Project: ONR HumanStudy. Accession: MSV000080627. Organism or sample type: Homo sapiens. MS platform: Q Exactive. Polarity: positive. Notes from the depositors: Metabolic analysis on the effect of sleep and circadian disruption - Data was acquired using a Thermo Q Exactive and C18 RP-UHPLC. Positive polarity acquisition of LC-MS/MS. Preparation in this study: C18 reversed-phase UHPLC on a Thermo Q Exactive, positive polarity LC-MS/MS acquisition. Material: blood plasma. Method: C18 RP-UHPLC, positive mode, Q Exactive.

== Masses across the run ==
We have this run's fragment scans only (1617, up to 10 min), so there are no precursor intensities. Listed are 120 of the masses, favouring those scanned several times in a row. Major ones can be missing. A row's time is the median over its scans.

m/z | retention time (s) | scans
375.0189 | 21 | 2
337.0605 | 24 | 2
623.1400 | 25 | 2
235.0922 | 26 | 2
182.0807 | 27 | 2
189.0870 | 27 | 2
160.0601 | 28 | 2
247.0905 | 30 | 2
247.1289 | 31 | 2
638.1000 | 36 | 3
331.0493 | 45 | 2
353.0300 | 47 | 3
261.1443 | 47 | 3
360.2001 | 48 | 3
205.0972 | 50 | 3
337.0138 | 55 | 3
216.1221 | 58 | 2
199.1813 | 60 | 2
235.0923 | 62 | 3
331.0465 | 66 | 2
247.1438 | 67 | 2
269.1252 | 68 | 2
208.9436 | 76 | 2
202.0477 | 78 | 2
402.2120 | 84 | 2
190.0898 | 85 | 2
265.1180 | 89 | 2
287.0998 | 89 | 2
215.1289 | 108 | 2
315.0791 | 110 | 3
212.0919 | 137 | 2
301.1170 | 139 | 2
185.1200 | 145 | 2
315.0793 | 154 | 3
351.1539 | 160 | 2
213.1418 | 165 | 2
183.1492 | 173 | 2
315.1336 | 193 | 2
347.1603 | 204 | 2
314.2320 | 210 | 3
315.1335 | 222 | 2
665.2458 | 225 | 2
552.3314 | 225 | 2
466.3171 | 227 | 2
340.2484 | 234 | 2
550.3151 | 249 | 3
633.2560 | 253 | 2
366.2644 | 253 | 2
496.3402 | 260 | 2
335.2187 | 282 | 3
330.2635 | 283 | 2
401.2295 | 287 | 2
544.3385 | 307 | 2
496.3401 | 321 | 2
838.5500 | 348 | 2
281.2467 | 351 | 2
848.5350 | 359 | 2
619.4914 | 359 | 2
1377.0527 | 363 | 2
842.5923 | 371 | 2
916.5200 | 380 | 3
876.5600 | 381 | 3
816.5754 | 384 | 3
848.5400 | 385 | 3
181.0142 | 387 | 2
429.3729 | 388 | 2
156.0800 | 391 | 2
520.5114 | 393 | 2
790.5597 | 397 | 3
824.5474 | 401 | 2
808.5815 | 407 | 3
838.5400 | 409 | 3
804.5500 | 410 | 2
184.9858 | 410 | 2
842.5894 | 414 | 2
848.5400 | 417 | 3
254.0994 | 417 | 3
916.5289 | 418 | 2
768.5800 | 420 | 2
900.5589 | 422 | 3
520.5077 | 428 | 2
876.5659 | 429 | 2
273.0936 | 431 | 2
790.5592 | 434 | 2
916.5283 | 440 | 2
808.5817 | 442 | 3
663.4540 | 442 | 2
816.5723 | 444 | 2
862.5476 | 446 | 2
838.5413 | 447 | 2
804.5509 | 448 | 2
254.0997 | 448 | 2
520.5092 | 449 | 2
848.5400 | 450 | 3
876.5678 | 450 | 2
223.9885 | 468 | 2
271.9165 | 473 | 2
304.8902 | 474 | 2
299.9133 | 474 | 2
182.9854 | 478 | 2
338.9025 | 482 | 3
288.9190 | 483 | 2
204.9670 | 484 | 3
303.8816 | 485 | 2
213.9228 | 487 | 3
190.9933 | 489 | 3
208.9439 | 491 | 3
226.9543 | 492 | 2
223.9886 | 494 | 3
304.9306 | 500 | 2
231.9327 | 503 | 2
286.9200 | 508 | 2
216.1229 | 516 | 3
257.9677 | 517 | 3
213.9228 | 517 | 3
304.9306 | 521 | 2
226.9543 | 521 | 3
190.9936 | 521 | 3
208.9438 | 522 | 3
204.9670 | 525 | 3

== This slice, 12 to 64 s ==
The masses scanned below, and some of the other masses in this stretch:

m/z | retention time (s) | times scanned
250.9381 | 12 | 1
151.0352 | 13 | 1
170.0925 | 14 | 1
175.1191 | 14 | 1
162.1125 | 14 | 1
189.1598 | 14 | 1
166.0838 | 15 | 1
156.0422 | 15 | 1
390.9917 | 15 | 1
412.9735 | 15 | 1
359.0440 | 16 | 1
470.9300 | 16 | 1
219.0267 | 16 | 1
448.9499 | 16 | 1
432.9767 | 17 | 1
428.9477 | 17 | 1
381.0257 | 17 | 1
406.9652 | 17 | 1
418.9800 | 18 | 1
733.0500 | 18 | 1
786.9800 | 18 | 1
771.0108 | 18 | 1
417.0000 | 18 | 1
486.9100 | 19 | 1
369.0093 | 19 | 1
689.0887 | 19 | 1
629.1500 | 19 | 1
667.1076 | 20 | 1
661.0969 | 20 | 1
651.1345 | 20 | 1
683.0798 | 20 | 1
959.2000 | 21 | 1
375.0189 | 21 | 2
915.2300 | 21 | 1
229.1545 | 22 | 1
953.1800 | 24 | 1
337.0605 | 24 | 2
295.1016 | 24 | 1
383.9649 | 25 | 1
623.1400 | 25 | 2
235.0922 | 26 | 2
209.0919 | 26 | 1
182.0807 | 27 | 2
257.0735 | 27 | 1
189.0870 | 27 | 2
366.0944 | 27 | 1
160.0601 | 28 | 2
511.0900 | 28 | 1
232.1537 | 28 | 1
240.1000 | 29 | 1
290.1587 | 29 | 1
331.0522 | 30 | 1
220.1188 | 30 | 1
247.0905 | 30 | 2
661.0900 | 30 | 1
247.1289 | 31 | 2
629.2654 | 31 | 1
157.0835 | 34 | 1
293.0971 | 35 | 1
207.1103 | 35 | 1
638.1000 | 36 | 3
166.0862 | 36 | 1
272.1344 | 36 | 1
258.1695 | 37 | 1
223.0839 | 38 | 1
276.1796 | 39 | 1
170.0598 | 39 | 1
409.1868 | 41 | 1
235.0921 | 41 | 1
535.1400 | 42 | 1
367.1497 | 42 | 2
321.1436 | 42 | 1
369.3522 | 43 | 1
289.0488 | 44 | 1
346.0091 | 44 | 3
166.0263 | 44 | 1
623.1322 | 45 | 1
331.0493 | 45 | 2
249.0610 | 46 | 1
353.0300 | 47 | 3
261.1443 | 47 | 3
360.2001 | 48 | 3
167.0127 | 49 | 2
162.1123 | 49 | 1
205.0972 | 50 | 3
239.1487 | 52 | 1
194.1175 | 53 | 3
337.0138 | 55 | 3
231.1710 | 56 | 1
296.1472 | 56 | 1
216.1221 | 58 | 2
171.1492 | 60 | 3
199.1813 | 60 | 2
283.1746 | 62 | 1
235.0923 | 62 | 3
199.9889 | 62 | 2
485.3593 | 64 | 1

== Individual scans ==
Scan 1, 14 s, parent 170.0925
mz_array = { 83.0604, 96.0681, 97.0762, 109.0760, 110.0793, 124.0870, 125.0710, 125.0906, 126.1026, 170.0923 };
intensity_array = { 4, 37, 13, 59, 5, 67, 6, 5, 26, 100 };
3-methylhistidine, C7H11N3O2, [M+H]+, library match (level 2). SMILES n1(C)cncc1CC(N)C(=O)O Ambiguous: 1-Methyl-L-histidine (Cn1cnc(CC(N)C(=O)O)c1) fits too.
Peaks: 170.0923 C7H12N3O2+ (precursor); 126.1026 C6H12N3+ (CO2 lost); 125.0710 C6H9N2O+ (CH3NO lost); 124.0870 C6H10N3+ (CH2O2 lost); 109.0760 C6H9N2+ (CH3NO2 lost); 97.0762 C5H9N2+ (C2H3NO2 lost); 83.0604 C4H7N2+ (C3H5NO2 lost)

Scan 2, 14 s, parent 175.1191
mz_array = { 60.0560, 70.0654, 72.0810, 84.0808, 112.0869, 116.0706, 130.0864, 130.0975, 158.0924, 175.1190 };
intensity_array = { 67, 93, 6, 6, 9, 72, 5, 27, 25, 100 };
[M+H]+, C6H14N4O2, N=C(N)NCCCC(N)C(=O)O, Arginine [level 2]. Compound class: Organic acids and derivatives > Carboxylic acids and derivatives.
Peaks: 175.1190 C6H15N4O2+ (precursor); 158.0924 C6H12N3O2+ (NH3 lost); 130.0975 C5H12N3O+ (CH3NO lost); 116.0706 C5H10NO2+ (CH5N3 lost); 112.0869 C5H10N3+ (CH5NO2 lost); 72.0810 C4H10N+; 70.0654 C4H8N+

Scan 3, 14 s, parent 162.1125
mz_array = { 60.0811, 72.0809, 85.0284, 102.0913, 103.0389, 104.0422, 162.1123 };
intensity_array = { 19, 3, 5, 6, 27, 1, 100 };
Ion formula C7H16NO3+; adduct and structure open.
Peaks: 162.1123 C7H16NO3+ (precursor); 103.0389 C4H7O3+ (C3H9N lost); 102.0913 C5H12NO+ (C2H4O2 lost); 85.0284 C4H5O2+; 72.0809 C4H10N+ (C3H6O3 lost); 60.0811 C3H10N+

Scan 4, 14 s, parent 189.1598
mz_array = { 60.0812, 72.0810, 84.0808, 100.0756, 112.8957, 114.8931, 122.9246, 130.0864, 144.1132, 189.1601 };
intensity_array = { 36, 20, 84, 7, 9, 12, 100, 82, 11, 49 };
Ion formula C9H21N2O2+; adduct and structure open. Likely class: Carboxylic acids and derivatives.
Peaks: 189.1601 C9H21N2O2+ (precursor); 130.0864 C6H12NO2+ (C3H9N lost); 100.0756 C5H10NO+ (C4H11NO lost); 84.0808 C5H10N+; 72.0810 C4H10N+; 60.0812 C3H10N+

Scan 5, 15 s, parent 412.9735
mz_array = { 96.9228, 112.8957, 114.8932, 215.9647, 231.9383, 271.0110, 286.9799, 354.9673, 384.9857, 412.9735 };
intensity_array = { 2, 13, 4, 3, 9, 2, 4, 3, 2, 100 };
Reads as inorganic or metal-containing ion.

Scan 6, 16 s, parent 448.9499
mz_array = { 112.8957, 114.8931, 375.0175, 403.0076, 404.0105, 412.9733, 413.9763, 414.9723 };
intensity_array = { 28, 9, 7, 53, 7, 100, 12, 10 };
Reads as inorganic or metal-containing ion.

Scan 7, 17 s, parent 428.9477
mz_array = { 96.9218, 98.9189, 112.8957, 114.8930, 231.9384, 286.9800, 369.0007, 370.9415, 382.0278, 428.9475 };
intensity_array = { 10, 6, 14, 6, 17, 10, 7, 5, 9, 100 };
Reads as inorganic or metal-containing ion.

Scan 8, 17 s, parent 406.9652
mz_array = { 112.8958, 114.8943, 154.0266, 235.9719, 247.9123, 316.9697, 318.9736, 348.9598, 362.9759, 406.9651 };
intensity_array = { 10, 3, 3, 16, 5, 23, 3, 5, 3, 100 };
Losses from the precursor: CO2 to 362.9759.

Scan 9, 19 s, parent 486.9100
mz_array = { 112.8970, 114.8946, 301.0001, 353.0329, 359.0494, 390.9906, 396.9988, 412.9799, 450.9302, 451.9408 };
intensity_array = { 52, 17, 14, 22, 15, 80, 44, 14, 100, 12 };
Reads as inorganic or metal-containing ion.

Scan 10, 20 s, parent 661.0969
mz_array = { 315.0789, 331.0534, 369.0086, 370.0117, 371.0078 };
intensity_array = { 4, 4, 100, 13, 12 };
Formula candidates: C29H26O16P+, score 0.08.

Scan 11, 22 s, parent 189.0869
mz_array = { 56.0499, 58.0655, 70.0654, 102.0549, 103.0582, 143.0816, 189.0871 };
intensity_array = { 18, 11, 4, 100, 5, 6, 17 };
Ion formula C7H13N2O4+; adduct and structure open. Likely class: Carboxylic acids and derivatives. May be an in-source fragment.
Peaks: 189.0871 C7H13N2O4+ (precursor); 143.0816 C6H11N2O2+ (CH2O2 lost); 102.0549 C4H8NO2+ (C3H5NO2 lost); 70.0654 C4H8N+; 58.0655 C3H8N+; 56.0499 C3H6N+

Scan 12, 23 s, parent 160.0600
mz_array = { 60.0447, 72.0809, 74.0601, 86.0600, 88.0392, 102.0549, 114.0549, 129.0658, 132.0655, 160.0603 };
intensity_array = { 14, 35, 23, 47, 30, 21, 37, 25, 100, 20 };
Best ion formula, uncertain: C6H10NO4+. May be an in-source fragment.
Peaks: 160.0603 C6H10NO4+ (precursor); 132.0655 C5H10NO3+ (CO lost); 114.0549 C5H8NO2+ (CH2O2 lost); 102.0549 C4H8NO2+ (C2H2O2 lost); 88.0392 C3H6NO2+ (C3H4O2 lost); 86.0600 C4H8NO+ (C2H2O3 lost); 74.0601 C3H8NO+ (C3H2O3 lost); 72.0809 C4H10N+ (C2O4 lost); 60.0447 C2H6NO+

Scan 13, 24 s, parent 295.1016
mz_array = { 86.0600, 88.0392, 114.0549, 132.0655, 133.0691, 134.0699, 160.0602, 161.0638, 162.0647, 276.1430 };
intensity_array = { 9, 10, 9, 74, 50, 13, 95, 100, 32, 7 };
Small ions: 132.0655 C5H10NO3+, 114.0549 C5H8NO2+, 88.0392 C3H6NO2+, 86.0600 C4H8NO+.

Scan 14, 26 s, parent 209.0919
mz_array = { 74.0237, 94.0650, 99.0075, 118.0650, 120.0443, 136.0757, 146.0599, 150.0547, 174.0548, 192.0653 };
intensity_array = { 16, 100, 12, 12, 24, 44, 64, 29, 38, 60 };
[M+H]+ of Kynurenine (C10H12N2O3); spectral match. Nc1ccccc1C(=O)CC(N)C(=O)O.
Peaks: 192.0653 C10H10NO3+ (NH3 lost); 174.0548 C10H8NO2+ (H2O + NH3 lost); 150.0547 C8H8NO2+ (C2H5NO lost); 146.0599 C9H8NO+ (CH5NO2 lost); 136.0757 C8H10NO+ (C2H3NO2 lost); 120.0443 C7H6NO+ (C3H7NO2 lost); 118.0650 C8H8N+ (C2H5NO3 lost); 99.0075 C4H3O3+; 94.0650 C6H8N+; 74.0237 C2H4NO2+

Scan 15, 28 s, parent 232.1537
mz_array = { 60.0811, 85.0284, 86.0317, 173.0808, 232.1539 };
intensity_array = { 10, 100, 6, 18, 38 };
C11H21NO4, seen as [M+H]+: CAR 4:0.
Peaks: 232.1539 C11H22NO4+ (precursor); 173.0808 C8H13O4+ (C3H9N lost); 85.0284 C4H5O2+; 60.0811 C3H10N+

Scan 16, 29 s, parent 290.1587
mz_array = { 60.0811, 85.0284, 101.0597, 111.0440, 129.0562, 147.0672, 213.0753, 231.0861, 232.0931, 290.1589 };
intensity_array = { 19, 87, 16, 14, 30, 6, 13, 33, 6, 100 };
acylcarnitine; CAR 6:1;O2; C13H23NO6; [M+H]+.
Peaks: 290.1589 C13H24NO6+ (precursor); 231.0861 C10H15O6+ (C3H9N lost); 213.0753 C10H13O5+; 111.0440 C6H7O2+; 101.0597 C5H9O2+; 85.0284 C4H5O2+; 60.0811 C3H10N+

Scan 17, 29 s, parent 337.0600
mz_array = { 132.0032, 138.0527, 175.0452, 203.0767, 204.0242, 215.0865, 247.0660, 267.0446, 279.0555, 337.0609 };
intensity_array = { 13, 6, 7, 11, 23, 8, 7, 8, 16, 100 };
Unknown.

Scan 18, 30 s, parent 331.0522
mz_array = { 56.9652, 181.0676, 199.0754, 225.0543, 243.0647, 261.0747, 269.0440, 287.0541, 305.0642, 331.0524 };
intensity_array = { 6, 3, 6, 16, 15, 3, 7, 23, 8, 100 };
Reads as metal adduct ion.

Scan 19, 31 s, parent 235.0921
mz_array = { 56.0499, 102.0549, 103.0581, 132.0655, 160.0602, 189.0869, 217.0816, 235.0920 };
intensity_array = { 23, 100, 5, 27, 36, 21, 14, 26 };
[M+H]+ of C8H14N2O6, probably Ethylenediaminetriacetic acid, O=C(O)CNCCN(CC(=O)O)CC(=O)O. Likely class: Carboxylic acids and derivatives.
Candidates for C8H14N2O6 [M+H]+, with the chance of each: 71% Ethylenediaminetriacetic acid, O=C(O)CNCCN(CC(=O)O)CC(=O)O; 29% none of these
Peaks: 235.0920 C8H15N2O6+ (precursor); 217.0816 C8H13N2O5+ (H2O lost); 189.0869 C7H13N2O4+ (CH2O2 lost); 160.0602 C6H10NO4+ (C2H5NO2 lost); 132.0655 C5H10NO3+; 102.0549 C4H8NO2+; 56.0499 C3H6N+

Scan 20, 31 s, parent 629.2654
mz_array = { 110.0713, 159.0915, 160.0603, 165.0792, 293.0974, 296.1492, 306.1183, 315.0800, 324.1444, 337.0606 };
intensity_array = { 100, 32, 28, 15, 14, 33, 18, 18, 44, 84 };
C28H37N8O9+; most likely C28H36N8O9 as [M+H]+. No structure assigned. Likely class: Polypeptides.
Candidates for C28H36N8O9 [M+H]+, with the chance of each: 18% CC(NC(=O)C(CO)NC(=O)C(CCC(=O)O)NC(=O)C(Cc1c[nH]c2ccccc12)NC(=O)C(N)Cc1cnc[nH]1)C(=O)O (in silico); 82% none of these
Peaks: 165.0792 C9H11NO2+•; 160.0603 C6H10NO4+; 159.0915 C10H11N2+; 110.0713 C5H8N3+

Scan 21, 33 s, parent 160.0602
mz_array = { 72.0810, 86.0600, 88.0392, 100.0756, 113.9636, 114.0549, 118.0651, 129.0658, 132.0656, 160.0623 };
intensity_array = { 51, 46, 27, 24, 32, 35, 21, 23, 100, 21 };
Best ion formula, uncertain: C6H10NO4+. May be an in-source fragment.
Peaks: 160.0623 C6H10NO4+ (precursor); 132.0656 C5H10NO3+ (CO lost); 114.0549 C5H8NO2+ (CH2O2 lost); 88.0392 C3H6NO2+ (C3H4O2 lost); 86.0600 C4H8NO+ (C2H2O3 lost); 72.0810 C4H10N+ (C2O4 lost)

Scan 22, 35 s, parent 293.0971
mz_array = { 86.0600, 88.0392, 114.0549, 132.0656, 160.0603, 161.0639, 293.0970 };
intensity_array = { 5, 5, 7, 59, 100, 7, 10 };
Neutral formula C10H16N2O8 ([M+H]+); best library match EDTA, SMILES O=C(O)CN(CCN(CC(=O)O)CC(=O)O)CC(=O)O.
Peaks: 293.0970 C10H17N2O8+ (precursor); 160.0603 C6H10NO4+; 132.0656 C5H10NO3+; 114.0549 C5H8NO2+; 88.0392 C3H6NO2+; 86.0600 C4H8NO+

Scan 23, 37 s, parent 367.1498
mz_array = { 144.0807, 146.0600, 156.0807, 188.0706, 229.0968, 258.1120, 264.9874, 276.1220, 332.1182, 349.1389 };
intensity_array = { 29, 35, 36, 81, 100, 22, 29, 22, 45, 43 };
[M+H]+ of C17H22N2O7; probably 1-beta-D-Glucopyranosyl-L-tryptophan, NC(Cc1cn(C2OC(CO)C(O)C(O)C2O)c2ccccc12)C(=O)O or a near isomer.
Peaks: 349.1389 C17H21N2O6+ (H2O lost); 276.1220 C15H18NO4+ (C2H5NO3 lost); 258.1120 C15H16NO3+; 229.0968 C13H13N2O2+; 188.0706 C11H10NO2+; 156.0807 C11H10N+; 146.0600 C9H8NO+; 144.0807 C10H10N+

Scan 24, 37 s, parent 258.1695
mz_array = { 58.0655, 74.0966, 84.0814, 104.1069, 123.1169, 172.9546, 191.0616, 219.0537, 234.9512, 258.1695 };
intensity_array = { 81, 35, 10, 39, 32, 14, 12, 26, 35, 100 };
C13H24NO4+; most likely C13H23NO4 as [M+H]+. No structure assigned.
Candidates for C13H23NO4 [M+H]+, with the chance of each: 21% 4-oxo-4-(2,2,6,6-tetramethylpiperidin-4-yl)oxybutanoic acid, CC1(C)CC(OC(=O)CCC(=O)O)CC(C)(C)N1; 17% COC(=O)CC(=O)OC1CC(C)(C)NC(C)(C)C1; 4% 4-oxo-4-(1,5,6,6-tetramethylpiperidin-2-yl)oxybutanoic acid, CC1CCC(OC(=O)CCC(=O)O)N(C)C1(C)C; 58% none of these
Peaks: 258.1695 C13H24NO4+ (precursor); 123.1169 C9H15+; 104.1069 C5H14NO+; 84.0814 C5H10N+; 74.0966 C4H12N+; 58.0655 C3H8N+

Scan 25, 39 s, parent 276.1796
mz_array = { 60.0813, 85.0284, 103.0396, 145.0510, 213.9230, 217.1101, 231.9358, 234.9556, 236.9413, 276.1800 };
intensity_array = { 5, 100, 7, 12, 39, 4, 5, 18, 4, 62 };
Level 3: CAR 6:0;O | C13H25NO5 | [M+H]+.
Peaks: 276.1800 C13H26NO5+ (precursor); 103.0396 C4H7O3+; 85.0284 C4H5O2+; 60.0813 C3H10N+

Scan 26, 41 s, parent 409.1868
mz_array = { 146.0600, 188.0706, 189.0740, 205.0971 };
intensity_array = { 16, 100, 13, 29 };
Ion formula C22H25N4O4+; adduct and structure open. Likely class: Indoles and derivatives.
Peaks: 205.0971 C11H13N2O2+; 188.0706 C11H10NO2+; 146.0600 C9H8NO+

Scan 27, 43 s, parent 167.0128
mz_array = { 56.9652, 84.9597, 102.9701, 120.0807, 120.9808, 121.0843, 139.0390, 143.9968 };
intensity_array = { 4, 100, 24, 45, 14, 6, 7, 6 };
Reads as calcium adduct ion (CaC5H7N2O2+).

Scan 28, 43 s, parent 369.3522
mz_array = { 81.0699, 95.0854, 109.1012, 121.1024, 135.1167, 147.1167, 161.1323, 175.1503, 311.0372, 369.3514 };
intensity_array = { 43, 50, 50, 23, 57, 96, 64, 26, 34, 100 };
Ion formula C27H45+; adduct and structure open. Likely class: Steroids and steroid derivatives.
Peaks: 369.3514 C27H45+ (precursor); 161.1323 C12H17+; 147.1167 C11H15+; 135.1167 C10H15+; 109.1012 C8H13+; 95.0854 C7H11+; 81.0699 C6H9+

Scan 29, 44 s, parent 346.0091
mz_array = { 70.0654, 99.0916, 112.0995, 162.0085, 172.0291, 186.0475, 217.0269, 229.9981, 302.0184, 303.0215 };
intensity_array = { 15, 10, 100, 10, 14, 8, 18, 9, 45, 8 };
Losses from the precursor: CO2 to 302.0184. Small ions: 99.0916 C5H11N2+, 70.0654 C4H8N+. Commonly read as 70.0654 (proline immonium), though other structures fit.

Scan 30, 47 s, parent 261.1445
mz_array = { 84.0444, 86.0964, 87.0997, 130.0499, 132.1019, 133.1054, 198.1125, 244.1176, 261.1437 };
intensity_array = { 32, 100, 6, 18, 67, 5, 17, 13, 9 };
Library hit: gamma-Glutamylleucine; C11H20N2O5; [M+H]+; CC(C)CC(N=C(O)CCC(N)C(=O)O)C(=O)O. Stereochemistry is not determined. Compound class: Organic acids and derivatives > Carboxylic acids and derivatives.
Peaks: 261.1437 C11H21N2O5+ (precursor); 244.1176 C11H18NO5+ (NH3 lost); 198.1125 C10H16NO3+ (CH5NO2 lost); 132.1019 C6H14NO2+; 130.0499 C5H8NO3+; 86.0964 C5H12N+; 84.0444 C4H6NO+

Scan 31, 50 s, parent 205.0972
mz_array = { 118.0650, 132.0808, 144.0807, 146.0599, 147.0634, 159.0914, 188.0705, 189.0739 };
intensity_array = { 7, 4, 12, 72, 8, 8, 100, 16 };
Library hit: Tryptophan; C11H12N2O2; [M+H]+; c1ccc2[nH]cc(CC(N)C(=O)O)c2c1. The isomer O=C(O)CNCc1c[nH]c2ccccc12 fits about as well.
Peaks: 188.0705 C11H10NO2+ (NH3 lost); 159.0914 C10H11N2+ (CH2O2 lost); 146.0599 C9H8NO+ (C2H5NO lost); 144.0807 C10H10N+ (CH3NO2 lost); 132.0808 C9H10N+ (C2H3NO2 lost); 118.0650 C8H8N+ (C3H5NO2 lost)

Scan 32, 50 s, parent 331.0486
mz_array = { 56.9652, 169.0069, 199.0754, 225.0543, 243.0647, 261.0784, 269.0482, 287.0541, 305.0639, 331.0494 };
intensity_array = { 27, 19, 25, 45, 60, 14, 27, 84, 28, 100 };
Reads as calcium adduct ion (CaC15H15O6+). A better scan would help confirm this.

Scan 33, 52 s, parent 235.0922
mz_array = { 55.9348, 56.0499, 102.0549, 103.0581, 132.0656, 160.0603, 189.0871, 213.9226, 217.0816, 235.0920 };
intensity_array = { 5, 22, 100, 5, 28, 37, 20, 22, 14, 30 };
[M+H]+ of C8H14N2O6, probably Ethylenediaminetriacetic acid, O=C(O)CNCCN(CC(=O)O)CC(=O)O.
Candidates for C8H14N2O6 [M+H]+, with the chance of each: 72% Ethylenediaminetriacetic acid, O=C(O)CNCCN(CC(=O)O)CC(=O)O; 28% none of these
Peaks: 235.0920 C8H15N2O6+ (precursor); 217.0816 C8H13N2O5+ (H2O lost); 189.0871 C7H13N2O4+ (CH2O2 lost); 160.0603 C6H10NO4+ (C2H5NO2 lost); 132.0656 C5H10NO3+; 102.0549 C4H8NO2+; 56.0499 C3H6N+

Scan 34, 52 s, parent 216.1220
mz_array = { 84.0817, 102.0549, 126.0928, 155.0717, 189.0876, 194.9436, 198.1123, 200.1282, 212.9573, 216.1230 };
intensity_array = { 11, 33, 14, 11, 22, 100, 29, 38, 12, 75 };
Best ion formula, uncertain: C10H18NO4+. A better scan would help confirm this.

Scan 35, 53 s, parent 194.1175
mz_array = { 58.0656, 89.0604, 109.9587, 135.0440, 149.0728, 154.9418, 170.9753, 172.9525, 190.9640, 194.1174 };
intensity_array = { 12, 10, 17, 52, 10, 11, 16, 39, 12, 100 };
Best ion formula, uncertain: C11H16NO2+.

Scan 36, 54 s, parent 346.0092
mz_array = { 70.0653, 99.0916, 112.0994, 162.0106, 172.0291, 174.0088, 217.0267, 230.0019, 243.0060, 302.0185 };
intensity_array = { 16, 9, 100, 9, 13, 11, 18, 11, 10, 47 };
Losses from the precursor: CO2 to 302.0185. Small ions: 99.0916 C5H11N2+, 70.0653 C4H8N+. Commonly read as 70.0653 (proline immonium), though other structures fit.

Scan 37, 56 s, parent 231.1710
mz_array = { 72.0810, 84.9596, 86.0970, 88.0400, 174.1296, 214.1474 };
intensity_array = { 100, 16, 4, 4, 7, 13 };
C11H23N2O3+; most likely C11H22N2O3 as [M+H]+. No structure assigned. Likely class: Carboxylic acids and derivatives.
Candidates for C11H22N2O3 [M+H]+, with the chance of each: 8% Valylleucine, CC(C)CC(NC(=O)C(N)C(C)C)C(=O)O; 5% ValylIsoleucine, CCC(C)C(NC(=O)C(N)C(C)C)C(=O)O; 87% none of these
Peaks: 88.0400 C3H6NO2+; 86.0970 C5H12N+; 72.0810 C4H10N+

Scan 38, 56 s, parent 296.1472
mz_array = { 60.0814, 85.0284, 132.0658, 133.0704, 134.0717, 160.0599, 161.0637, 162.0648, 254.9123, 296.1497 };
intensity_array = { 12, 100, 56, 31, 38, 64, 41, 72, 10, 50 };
Small ions: 132.0658 C5H10NO3+, 85.0284 C4H5O2+, 60.0814 C3H10N+. Commonly read as 85.0284 (the acylcarnitine marker), though other structures fit.

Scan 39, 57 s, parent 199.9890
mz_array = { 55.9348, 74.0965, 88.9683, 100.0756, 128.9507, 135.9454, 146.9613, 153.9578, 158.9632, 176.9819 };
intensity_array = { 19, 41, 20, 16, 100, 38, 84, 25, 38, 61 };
Reads as inorganic or metal-containing ion.

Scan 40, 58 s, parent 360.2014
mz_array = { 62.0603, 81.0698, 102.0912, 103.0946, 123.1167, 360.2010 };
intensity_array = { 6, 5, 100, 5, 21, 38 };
C17H30NO7+; most likely C17H29NO7 as [M+H]+. No structure assigned.
Candidates for C17H29NO7 [M+H]+, with the chance of each: 13% CC1(C)CC(OC(=O)CC(CC(=O)O)C(=O)O)CC(C)(C)N1CCO (in silico); 87% none of these
Peaks: 360.2010 C17H30NO7+ (precursor); 123.1167 C9H15+; 102.0912 C5H12NO+; 81.0698 C6H9+; 62.0603 C2H8NO+

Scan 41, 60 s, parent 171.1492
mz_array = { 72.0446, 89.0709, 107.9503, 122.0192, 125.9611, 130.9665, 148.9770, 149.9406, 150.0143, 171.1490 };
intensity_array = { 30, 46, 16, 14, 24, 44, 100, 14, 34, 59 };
Best ion formula, uncertain: C9H19N2O+. A better scan would help confirm this. Some main peaks are unassigned, so the spectrum may be mixed.

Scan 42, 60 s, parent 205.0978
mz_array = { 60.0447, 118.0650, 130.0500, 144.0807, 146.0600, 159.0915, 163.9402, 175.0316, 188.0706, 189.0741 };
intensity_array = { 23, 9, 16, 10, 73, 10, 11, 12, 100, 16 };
Tentatively Tryptophan, NC(Cc1c[nH]c2ccccc12)C(=O)O (C11H12N2O2, [M+H]+).
Candidates for C11H12N2O2 [M+H]+, with the chance of each: 62% Tryptophan, NC(Cc1c[nH]c2ccccc12)C(=O)O; 3% 2-(1H-indol-3-ylmethylamino)acetic acid, O=C(O)CNCc1c[nH]c2ccccc12; 35% none of these
Peaks: 188.0706 C11H10NO2+ (NH3 lost); 159.0915 C10H11N2+ (CH2O2 lost); 146.0600 C9H8NO+ (C2H5NO lost); 144.0807 C10H10N+ (CH3NO2 lost); 118.0650 C8H8N+ (C3H5NO2 lost); 60.0447 C2H6NO+

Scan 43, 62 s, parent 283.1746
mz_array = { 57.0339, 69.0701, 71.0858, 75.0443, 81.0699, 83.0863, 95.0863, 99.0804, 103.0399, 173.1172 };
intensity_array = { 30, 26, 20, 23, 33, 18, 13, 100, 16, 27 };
C12H27O7+; most likely C12H26O7 as [M+H]+. No structure assigned. Likely class: Glycerolipids.
Candidates for C12H26O7 [M+H]+, with the chance of each: 47% CCC(CO)(COCC(O)CO)COCC(O)CO; 4% CCC(CO)(COC(CO)CO)COC(CO)CO (in silico); 49% none of these
Peaks: 173.1172 C9H17O3+; 103.0399 C4H7O3+; 99.0804 C6H11O+; 95.0863 C7H11+; 83.0863 C6H11+; 81.0699 C6H9+; 75.0443 C3H7O2+; 71.0858 C5H11+; 69.0701 C5H9+; 57.0339 C3H5O+

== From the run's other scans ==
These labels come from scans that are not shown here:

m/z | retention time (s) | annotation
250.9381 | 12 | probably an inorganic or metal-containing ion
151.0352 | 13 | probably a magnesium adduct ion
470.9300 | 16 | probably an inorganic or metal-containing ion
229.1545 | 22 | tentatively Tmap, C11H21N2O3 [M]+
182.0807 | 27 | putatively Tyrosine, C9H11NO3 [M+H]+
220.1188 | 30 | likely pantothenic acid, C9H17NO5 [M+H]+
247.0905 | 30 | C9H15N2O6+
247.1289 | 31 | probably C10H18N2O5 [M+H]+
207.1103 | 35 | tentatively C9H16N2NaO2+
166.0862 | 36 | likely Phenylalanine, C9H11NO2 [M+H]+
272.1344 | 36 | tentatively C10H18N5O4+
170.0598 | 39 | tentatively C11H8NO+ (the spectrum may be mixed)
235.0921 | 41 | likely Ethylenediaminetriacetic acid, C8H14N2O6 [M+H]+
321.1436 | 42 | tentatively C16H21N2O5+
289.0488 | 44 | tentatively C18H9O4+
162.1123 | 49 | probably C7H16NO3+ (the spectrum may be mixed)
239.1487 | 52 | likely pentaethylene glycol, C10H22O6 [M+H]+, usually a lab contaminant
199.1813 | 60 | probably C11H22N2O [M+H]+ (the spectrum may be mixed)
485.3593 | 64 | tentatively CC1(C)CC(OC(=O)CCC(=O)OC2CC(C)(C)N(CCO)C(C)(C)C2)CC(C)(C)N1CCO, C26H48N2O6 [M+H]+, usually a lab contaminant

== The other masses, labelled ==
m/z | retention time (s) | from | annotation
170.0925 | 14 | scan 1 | putatively 3-methylhistidine or an isomer, C7H11N3O2 [M+H]+
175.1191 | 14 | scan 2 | putatively Arginine, C6H14N4O2 [M+H]+
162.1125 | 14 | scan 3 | C7H16NO3+
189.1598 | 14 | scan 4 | C9H21N2O2+
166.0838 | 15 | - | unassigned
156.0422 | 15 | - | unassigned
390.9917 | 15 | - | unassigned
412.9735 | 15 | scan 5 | probably an inorganic or metal-containing ion
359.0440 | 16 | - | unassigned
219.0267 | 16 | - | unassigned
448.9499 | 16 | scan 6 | probably an inorganic or metal-containing ion
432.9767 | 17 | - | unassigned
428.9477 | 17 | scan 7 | probably an inorganic or metal-containing ion
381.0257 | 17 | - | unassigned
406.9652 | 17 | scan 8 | unassigned
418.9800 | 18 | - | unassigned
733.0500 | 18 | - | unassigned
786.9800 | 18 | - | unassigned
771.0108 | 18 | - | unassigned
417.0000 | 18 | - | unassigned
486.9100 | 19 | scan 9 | probably an inorganic or metal-containing ion
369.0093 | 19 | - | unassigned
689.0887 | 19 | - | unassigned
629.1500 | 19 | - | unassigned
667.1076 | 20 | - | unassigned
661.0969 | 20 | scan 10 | unassigned
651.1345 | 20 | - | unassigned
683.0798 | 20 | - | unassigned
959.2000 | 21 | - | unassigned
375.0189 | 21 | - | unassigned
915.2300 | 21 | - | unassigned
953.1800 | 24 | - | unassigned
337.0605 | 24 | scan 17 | unassigned
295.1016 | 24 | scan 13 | unassigned
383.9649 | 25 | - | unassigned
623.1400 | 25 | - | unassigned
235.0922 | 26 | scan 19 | likely Ethylenediaminetriacetic acid, C8H14N2O6 [M+H]+
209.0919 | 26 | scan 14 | putatively Kynurenine, C10H12N2O3 [M+H]+
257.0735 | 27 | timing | probably [M+Na]+ of the molecule that gives 235.0922 (likely Ethylenediaminetriacetic acid)
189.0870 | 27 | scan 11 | C7H13N2O4+
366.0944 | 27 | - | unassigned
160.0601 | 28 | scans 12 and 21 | tentatively C6H10NO4+
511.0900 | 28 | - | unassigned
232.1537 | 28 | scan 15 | putatively CAR 4:0, C11H21NO4 [M+H]+
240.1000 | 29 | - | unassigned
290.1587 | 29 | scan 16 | CAR 6:1;O2, C13H23NO6 [M+H]+
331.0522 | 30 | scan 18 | probably a metal adduct ion
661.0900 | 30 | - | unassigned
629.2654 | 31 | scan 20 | probably C28H36N8O9 [M+H]+
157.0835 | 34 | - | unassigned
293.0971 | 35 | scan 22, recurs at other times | putatively EDTA, C10H16N2O8 [M+H]+, usually a lab contaminant (perhaps background, or a peak's tail)
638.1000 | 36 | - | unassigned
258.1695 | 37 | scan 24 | probably C13H23NO4 [M+H]+
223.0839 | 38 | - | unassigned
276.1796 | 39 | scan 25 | CAR 6:0;O, C13H25NO5 [M+H]+
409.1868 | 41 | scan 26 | C22H25N4O4+
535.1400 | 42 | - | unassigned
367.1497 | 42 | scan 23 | likely 1-beta-D-Glucopyranosyl-L-tryptophan or an isomer, C17H22N2O7 [M+H]+
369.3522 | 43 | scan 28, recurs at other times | C27H45+ (perhaps background, or a peak's tail)
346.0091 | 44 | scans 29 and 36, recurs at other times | unassigned (perhaps background, or a peak's tail)
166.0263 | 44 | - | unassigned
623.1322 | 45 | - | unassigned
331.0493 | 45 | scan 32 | probably a calcium adduct ion
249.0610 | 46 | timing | probably [M+2Na-H]+ of the molecule that gives 205.0972 (putatively Tryptophan or an isomer)
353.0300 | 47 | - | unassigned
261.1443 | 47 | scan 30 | putatively gamma-Glutamylleucine or an isomer, C11H20N2O5 [M+H]+
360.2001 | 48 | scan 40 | probably C17H29NO7 [M+H]+
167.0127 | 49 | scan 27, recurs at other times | probably a calcium adduct ion (perhaps background, or a peak's tail)
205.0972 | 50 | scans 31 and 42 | putatively Tryptophan or an isomer, C11H12N2O2 [M+H]+
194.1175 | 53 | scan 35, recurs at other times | tentatively C11H16NO2+ (perhaps background, or a peak's tail)
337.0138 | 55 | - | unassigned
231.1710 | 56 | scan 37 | probably C11H22N2O3 [M+H]+
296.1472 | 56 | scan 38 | unassigned
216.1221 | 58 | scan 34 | tentatively C10H18NO4+
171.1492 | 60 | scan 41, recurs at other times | tentatively C9H19N2O+ (the spectrum may be mixed) (perhaps background, or a peak's tail)
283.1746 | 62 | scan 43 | probably C12H26O7 [M+H]+
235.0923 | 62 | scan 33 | likely Ethylenediaminetriacetic acid, C8H14N2O6 [M+H]+
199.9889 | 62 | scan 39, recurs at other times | probably an inorganic or metal-containing ion (perhaps background, or a peak's tail)

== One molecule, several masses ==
- At 26 s, 2 masses probably come from one molecule, likely Ethylenediaminetriacetic acid (C8H14N2O6): 235.0922 [M+H]+ and 257.0735 [M+Na]+.
- At 50 s, 2 masses probably come from one molecule, putatively Tryptophan or an isomer (C11H12N2O2): 205.0972 [M+H]+ and 249.0610 [M+2Na-H]+.